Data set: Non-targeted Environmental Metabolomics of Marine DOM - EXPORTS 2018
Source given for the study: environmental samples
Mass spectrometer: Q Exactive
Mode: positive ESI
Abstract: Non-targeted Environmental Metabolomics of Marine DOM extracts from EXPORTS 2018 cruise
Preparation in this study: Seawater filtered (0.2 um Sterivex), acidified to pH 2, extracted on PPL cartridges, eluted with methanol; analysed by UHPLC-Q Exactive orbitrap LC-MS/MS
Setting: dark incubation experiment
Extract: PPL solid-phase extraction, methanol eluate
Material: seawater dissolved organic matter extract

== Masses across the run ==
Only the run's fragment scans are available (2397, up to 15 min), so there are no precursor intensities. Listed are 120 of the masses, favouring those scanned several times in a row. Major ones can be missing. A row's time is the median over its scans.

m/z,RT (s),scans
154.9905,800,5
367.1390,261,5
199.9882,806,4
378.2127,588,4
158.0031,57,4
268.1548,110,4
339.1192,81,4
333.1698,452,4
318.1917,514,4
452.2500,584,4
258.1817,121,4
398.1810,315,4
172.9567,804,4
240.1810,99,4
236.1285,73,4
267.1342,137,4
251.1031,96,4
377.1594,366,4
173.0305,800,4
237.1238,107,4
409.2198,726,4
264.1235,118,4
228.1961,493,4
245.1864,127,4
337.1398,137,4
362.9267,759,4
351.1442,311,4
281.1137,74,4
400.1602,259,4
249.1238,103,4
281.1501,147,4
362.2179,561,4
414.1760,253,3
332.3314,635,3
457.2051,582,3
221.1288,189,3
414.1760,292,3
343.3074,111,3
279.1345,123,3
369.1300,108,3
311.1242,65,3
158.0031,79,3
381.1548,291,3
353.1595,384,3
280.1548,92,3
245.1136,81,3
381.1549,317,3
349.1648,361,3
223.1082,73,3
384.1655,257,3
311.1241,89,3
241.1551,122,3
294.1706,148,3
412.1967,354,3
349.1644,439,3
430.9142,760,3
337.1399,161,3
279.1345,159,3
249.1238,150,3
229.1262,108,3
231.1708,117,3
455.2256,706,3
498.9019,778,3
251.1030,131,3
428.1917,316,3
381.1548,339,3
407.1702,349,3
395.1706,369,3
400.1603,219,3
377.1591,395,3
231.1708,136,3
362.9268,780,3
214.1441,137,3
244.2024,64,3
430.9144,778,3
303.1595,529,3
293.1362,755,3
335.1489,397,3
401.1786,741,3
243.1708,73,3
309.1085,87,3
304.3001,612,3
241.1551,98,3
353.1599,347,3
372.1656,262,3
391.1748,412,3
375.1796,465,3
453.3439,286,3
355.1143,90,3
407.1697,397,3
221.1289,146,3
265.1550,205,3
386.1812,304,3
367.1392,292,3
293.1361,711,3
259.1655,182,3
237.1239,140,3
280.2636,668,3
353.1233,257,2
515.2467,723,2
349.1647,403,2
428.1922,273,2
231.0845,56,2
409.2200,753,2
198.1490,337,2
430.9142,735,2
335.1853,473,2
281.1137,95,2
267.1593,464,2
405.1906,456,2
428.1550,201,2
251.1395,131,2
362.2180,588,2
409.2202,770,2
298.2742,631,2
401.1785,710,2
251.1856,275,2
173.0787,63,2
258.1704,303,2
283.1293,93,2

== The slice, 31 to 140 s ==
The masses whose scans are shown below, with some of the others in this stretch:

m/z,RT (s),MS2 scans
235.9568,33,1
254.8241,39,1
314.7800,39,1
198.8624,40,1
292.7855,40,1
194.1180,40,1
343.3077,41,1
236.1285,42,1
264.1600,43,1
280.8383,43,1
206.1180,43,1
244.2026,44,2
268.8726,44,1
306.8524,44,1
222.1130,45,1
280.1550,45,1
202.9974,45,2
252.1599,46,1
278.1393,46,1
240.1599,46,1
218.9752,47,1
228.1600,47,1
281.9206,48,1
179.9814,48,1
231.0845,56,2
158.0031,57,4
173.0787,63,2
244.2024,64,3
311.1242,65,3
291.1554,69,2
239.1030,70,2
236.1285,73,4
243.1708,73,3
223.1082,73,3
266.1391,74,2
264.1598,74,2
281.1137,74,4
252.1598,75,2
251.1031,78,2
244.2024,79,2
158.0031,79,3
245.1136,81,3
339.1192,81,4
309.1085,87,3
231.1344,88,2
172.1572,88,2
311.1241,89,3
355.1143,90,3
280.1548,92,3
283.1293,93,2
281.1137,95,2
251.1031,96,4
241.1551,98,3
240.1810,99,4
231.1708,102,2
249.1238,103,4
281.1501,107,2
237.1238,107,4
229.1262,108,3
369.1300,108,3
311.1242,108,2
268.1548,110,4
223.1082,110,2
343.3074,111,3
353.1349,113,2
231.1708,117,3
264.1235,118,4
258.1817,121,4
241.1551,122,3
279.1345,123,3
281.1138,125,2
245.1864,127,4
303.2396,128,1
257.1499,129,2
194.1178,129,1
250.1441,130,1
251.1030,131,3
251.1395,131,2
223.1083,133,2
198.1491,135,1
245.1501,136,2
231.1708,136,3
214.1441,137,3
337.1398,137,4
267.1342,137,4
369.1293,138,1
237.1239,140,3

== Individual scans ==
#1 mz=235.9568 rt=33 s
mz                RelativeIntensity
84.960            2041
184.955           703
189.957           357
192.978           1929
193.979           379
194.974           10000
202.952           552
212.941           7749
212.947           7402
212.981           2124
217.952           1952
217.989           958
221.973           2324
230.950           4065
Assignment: Reads as inorganic or metal-containing ion. Confidence 0.65.

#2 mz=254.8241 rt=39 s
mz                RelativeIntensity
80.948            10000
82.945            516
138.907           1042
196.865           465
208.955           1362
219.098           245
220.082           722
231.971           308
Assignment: Reads as inorganic or metal-containing ion. Confidence 0.80.

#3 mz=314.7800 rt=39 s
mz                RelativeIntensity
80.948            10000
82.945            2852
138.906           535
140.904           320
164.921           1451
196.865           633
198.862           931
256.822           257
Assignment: Reads as inorganic or metal-containing ion. Confidence 0.80.

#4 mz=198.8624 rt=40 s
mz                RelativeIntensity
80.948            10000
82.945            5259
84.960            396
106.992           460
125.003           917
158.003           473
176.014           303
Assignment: Reads as inorganic or metal-containing ion. Confidence 0.80.

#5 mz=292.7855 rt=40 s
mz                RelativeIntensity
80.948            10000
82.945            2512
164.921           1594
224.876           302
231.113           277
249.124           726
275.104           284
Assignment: Reads as inorganic or metal-containing ion. Confidence 0.80.

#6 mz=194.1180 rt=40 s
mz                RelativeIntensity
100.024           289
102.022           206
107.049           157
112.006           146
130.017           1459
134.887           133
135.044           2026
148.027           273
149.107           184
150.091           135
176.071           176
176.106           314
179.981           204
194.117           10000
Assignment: Ion formula probably C11H16NO2+.

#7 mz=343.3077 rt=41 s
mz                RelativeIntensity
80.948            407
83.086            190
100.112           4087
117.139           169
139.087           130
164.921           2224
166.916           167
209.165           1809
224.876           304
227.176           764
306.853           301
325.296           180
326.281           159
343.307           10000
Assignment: Tentatively N,N'-bis(6-aminohexyl)hexanediamide, NCCCCCCNC(=O)CCCCC(=O)NCCCCCCN (C18H38N4O2, [M+H]+). This scan alone may not settle the call. Confidence 0.51.
Peak assignments:
- 83.086 = C6H11+
- 100.112 = C6H14N+
- 117.139 = C6H17N2+
- 227.176 = C12H23N2O2+ (C6H16N2 lost)
- 325.296 = C18H37N4O+ (H2O lost)
- 343.307 = C18H39N4O2+ precursor
Ranked candidates for C18H38N4O2 [M+H]+:
- 0.51 N,N'-bis(6-aminohexyl)hexanediamide, NCCCCCCNC(=O)CCCCC(=O)NCCCCCCN
- 0.49 not listed

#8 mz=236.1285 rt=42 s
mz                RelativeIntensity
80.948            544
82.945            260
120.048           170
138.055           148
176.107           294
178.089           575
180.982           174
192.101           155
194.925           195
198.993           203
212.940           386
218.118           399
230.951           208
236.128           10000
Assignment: Ion formula probably C13H18NO3+. This scan alone may not settle the call.

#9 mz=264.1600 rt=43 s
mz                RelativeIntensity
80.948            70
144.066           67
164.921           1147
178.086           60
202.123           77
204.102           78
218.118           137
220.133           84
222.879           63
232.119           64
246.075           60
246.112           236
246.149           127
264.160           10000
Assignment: Ion formula probably C15H22NO3+. The call may need more than this one scan.

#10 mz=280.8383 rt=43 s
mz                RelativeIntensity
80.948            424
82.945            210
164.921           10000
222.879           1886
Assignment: Reads as inorganic or metal-containing ion. Confidence 0.80.

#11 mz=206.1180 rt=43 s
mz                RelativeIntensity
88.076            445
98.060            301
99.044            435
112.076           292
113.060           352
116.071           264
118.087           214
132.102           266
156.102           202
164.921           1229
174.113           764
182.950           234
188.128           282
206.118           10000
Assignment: The ion is C12H16NO2+. This scan alone may not settle the call. Confidence 0.95.
Peak assignments:
- 88.076 = C4H10NO+ (C8H6O lost)
- 98.060 = C5H8NO+ (C7H8O lost)
- 99.044 = C5H7O2+ (C7H9N lost)
- 112.076 = C6H10NO+ (C6H6O lost)
- 113.060 = C6H9O2+ (C6H7N lost)
- 116.071 = C5H10NO2+ (C7H6 lost)
- 118.087 = C5H12NO2+ (C7H4 lost)
- 156.102 = C8H14NO2+ (C4H2 lost)
- 206.118 = C12H16NO2+ precursor

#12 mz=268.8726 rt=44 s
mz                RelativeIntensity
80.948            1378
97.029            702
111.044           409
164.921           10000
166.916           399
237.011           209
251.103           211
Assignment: Reads as inorganic or metal-containing ion. Confidence 0.80.

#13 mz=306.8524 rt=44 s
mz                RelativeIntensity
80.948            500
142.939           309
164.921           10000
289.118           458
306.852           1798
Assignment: Reads as inorganic or metal-containing ion. Confidence 0.80.

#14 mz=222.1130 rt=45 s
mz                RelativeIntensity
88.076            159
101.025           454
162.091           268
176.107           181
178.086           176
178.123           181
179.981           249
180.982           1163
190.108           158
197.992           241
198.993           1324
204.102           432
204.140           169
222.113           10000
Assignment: Ion formula probably C12H16NO3+. This scan alone may not settle the call.

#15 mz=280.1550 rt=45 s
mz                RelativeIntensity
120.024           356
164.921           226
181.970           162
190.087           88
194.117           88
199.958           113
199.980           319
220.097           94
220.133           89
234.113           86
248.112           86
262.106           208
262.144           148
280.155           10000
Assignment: Ion formula probably C15H22NO4+. This scan alone may not settle the call.

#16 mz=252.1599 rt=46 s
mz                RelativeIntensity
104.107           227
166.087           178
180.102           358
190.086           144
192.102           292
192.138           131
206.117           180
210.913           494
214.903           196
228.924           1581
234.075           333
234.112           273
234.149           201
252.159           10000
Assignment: Ion formula probably C14H22NO3+. This scan alone may not settle the call.

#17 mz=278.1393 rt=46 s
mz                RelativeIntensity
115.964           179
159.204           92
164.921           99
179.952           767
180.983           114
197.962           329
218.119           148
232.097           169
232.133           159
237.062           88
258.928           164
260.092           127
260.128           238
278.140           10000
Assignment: The ion is C15H20NO4+. This scan alone may not settle the call.

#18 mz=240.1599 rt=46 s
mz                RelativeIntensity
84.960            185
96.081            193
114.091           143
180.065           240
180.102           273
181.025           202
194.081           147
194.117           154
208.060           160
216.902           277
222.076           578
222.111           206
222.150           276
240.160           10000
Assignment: Ion formula probably C13H22NO3+.

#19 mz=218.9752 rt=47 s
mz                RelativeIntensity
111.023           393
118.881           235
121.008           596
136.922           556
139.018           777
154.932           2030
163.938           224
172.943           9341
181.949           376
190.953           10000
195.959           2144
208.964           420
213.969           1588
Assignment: Reads as inorganic or metal-containing ion. Confidence 0.80.

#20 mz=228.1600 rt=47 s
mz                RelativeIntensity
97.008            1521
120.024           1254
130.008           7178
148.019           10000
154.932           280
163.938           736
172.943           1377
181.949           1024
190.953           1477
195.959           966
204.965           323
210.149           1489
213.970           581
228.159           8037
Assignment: The ion is C12H22NO3+. This scan alone may not settle the call. Some main peaks are unassigned, so the spectrum may be mixed.

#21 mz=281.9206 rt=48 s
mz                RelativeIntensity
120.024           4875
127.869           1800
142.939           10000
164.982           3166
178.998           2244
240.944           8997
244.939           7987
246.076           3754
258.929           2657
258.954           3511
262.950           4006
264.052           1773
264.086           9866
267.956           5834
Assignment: Reads as inorganic or metal-containing ion. Confidence 0.80.

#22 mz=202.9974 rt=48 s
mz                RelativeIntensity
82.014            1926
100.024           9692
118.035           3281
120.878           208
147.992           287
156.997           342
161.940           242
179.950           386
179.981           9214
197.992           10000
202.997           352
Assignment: Reads as magnesium adduct ion (MgC4H7N2O4S+). Confidence 0.50.

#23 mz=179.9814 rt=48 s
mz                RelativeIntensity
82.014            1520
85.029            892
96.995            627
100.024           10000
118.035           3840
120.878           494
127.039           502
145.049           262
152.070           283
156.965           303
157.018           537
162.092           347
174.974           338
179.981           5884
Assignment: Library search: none. No confident formula. Precursor loses SO3 to 100.024.

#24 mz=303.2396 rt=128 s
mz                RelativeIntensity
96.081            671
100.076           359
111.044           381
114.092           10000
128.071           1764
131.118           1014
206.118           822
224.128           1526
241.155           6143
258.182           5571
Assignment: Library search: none. Formula candidates: C14H31N4O3+ 0.39. Precursor loses C2H7N to 258.182. Small ions: 131.118 C6H15N2O+, 128.071 C6H10NO2+, 114.092 C6H12NO+, 96.081 C6H10N+.

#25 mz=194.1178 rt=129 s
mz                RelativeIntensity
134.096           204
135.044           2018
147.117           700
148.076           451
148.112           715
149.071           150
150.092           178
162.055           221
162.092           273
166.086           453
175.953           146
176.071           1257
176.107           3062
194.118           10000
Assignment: C11H16NO2+; most likely C11H15NO2 as [M+H]+. No structure assigned. Confidence 0.82.
Peak assignments:
- 134.096 = C9H12N+ (C2H4O2 lost)
- 135.044 = C8H7O2+ (C3H9N lost)
- 148.076 = C9H10NO+ (C2H6O lost)
- 148.112 = C10H14N+ (CH2O2 lost)
- 150.092 = C9H12NO+ (C2H4O lost)
- 162.092 = C10H12NO+ (CH4O lost)
- 166.086 = C9H12NO2+ (C2H4 lost)
- 176.107 = C11H14NO+ (H2O lost)
- 194.118 = C11H16NO2+ precursor
Ranked candidates for C11H15NO2 [M+H]+:
- 0.13 2-phenyl-2-(propylamino)acetic acid, CCCNC(C(=O)O)c1ccccc1
- 0.07 2-phenyl-2-(trimethylazaniumyl)acetate, C[N+](C)(C)C(C(=O)[O-])c1ccccc1
- 0.80 not listed

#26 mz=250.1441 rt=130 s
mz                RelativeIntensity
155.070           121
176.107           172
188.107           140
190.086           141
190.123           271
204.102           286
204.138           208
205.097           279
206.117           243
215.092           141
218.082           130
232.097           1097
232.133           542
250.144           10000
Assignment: The ion is C14H20NO3+. Confidence 0.99.
Peak assignments:
- 155.070 = C8H11O3+ (C6H9N lost)
- 176.107 = C11H14NO+ (C3H6O2 lost)
- 188.107 = C12H14NO+ (C2H6O2 lost)
- 190.086 = C11H12NO2+ (C3H8O lost)
- 190.123 = C12H16NO+ (C2H4O2 lost)
- 204.102 = C12H14NO2+ (C2H6O lost)
- 204.138 = C13H18NO+ (CH2O2 lost)
- 206.117 = C12H16NO2+ (C2H4O lost)
- 232.133 = C14H18NO2+ (H2O lost)
- 250.144 = C14H20NO3+ precursor

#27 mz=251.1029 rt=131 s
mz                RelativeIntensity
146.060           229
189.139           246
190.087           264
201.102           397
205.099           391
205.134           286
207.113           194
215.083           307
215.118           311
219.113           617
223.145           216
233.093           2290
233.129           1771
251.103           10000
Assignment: The ion is C12H15N2O4+.

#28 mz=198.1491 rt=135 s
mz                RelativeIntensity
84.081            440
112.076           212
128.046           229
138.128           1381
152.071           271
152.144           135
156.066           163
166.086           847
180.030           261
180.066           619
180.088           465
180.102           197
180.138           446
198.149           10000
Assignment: The ion is C11H20NO2+.

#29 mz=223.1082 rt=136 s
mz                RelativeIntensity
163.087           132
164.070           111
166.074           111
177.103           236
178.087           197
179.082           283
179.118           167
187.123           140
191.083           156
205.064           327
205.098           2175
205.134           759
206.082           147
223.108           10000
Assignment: C11H15N2O3+; most likely C11H14N2O3 as [M+H]+. No structure assigned. Confidence 0.76.
Peak assignments:
- 163.087 = C9H11N2O+ (C2H4O2 lost)
- 164.070 = C9H10NO2+ (C2H5NO lost)
- 177.103 = C10H13N2O+ (CH2O2 lost)
- 178.087 = C10H12NO2+ (CH3NO lost)
- 179.082 = C9H11N2O2+ (C2H4O lost)
- 179.118 = C10H15N2O+ (CO2 lost)
- 205.098 = C11H13N2O2+ (H2O lost)
- 206.082 = C11H12NO3+ (NH3 lost)
- 223.108 = C11H15N2O3+ precursor

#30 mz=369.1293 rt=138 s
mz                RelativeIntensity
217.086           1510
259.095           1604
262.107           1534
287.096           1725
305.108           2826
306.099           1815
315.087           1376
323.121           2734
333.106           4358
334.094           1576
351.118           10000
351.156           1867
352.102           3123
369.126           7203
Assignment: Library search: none. No confident formula. Precursor loses NH3 to 352.102, H2O to 351.118.

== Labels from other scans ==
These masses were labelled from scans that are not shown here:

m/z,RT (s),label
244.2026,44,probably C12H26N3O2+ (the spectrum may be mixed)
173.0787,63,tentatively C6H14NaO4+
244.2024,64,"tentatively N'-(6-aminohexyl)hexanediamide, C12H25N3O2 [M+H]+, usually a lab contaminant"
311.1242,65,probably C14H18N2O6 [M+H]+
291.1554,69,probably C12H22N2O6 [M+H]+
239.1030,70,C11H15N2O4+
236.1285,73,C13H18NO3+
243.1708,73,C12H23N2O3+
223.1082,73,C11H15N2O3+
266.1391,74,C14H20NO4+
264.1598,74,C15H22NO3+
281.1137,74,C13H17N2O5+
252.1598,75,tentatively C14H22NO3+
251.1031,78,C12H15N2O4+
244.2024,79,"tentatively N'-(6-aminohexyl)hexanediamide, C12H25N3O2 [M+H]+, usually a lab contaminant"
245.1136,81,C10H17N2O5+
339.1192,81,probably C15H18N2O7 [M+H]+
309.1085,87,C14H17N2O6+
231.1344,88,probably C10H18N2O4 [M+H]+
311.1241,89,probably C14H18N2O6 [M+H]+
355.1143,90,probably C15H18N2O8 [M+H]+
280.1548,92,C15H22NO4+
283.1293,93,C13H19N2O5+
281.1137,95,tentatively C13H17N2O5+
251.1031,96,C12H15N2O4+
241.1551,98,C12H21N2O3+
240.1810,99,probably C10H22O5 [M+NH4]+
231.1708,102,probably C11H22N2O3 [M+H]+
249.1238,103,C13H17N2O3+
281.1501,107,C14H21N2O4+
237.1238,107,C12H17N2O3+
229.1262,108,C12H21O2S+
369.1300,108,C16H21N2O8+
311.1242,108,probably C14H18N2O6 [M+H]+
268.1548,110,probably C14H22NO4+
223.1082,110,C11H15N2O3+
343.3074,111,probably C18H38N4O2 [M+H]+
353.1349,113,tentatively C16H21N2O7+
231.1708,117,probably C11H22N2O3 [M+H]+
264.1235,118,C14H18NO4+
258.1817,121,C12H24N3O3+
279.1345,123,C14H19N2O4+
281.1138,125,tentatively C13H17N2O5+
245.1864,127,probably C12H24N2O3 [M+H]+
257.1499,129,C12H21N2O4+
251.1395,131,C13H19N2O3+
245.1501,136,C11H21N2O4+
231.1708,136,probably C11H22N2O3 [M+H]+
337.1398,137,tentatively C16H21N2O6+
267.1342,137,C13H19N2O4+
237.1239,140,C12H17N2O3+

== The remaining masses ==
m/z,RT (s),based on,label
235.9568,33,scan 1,probably an inorganic or metal-containing ion
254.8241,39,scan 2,probably an inorganic or metal-containing ion
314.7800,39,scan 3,probably an inorganic or metal-containing ion
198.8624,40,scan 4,probably an inorganic or metal-containing ion
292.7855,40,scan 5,probably an inorganic or metal-containing ion
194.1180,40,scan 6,tentatively C11H16NO2+
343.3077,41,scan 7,"tentatively N,N'-bis(6-aminohexyl)hexanediamide, C18H38N4O2 [M+H]+, usually a lab contaminant"
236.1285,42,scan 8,tentatively C13H18NO3+
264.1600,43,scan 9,tentatively C15H22NO3+
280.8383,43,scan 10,probably an inorganic or metal-containing ion
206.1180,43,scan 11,probably C12H16NO2+
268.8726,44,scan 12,probably an inorganic or metal-containing ion
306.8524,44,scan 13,probably an inorganic or metal-containing ion
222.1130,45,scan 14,tentatively C12H16NO3+
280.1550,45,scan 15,tentatively C15H22NO4+
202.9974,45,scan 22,probably a magnesium adduct ion
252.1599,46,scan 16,tentatively C14H22NO3+
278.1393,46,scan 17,probably C15H20NO4+
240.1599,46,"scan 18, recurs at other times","tentatively C13H22NO3+ (perhaps background, or a peak's tail)"
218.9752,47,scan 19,probably an inorganic or metal-containing ion
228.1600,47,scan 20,probably C12H22NO3+ (the spectrum may be mixed)
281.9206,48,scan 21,probably an inorganic or metal-containing ion
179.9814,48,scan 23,unknown
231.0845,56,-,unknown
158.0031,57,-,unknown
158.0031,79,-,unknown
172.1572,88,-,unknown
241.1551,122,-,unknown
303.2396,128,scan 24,unknown
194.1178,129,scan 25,probably C11H15NO2 [M+H]+
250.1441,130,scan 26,C14H20NO3+
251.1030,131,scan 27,probably C12H15N2O4+
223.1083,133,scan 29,probably C11H14N2O3 [M+H]+
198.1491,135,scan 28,probably C11H20NO2+
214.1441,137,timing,probably [M+H-NH3]+ of the molecule that gives 231.1708 (C11H22N2O3)
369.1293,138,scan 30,unknown

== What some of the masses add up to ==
- At 136 s, 2 masses probably come from one molecule, C11H22N2O3: 231.1708 [M+H]+ and 214.1441 [M+H-NH3]+.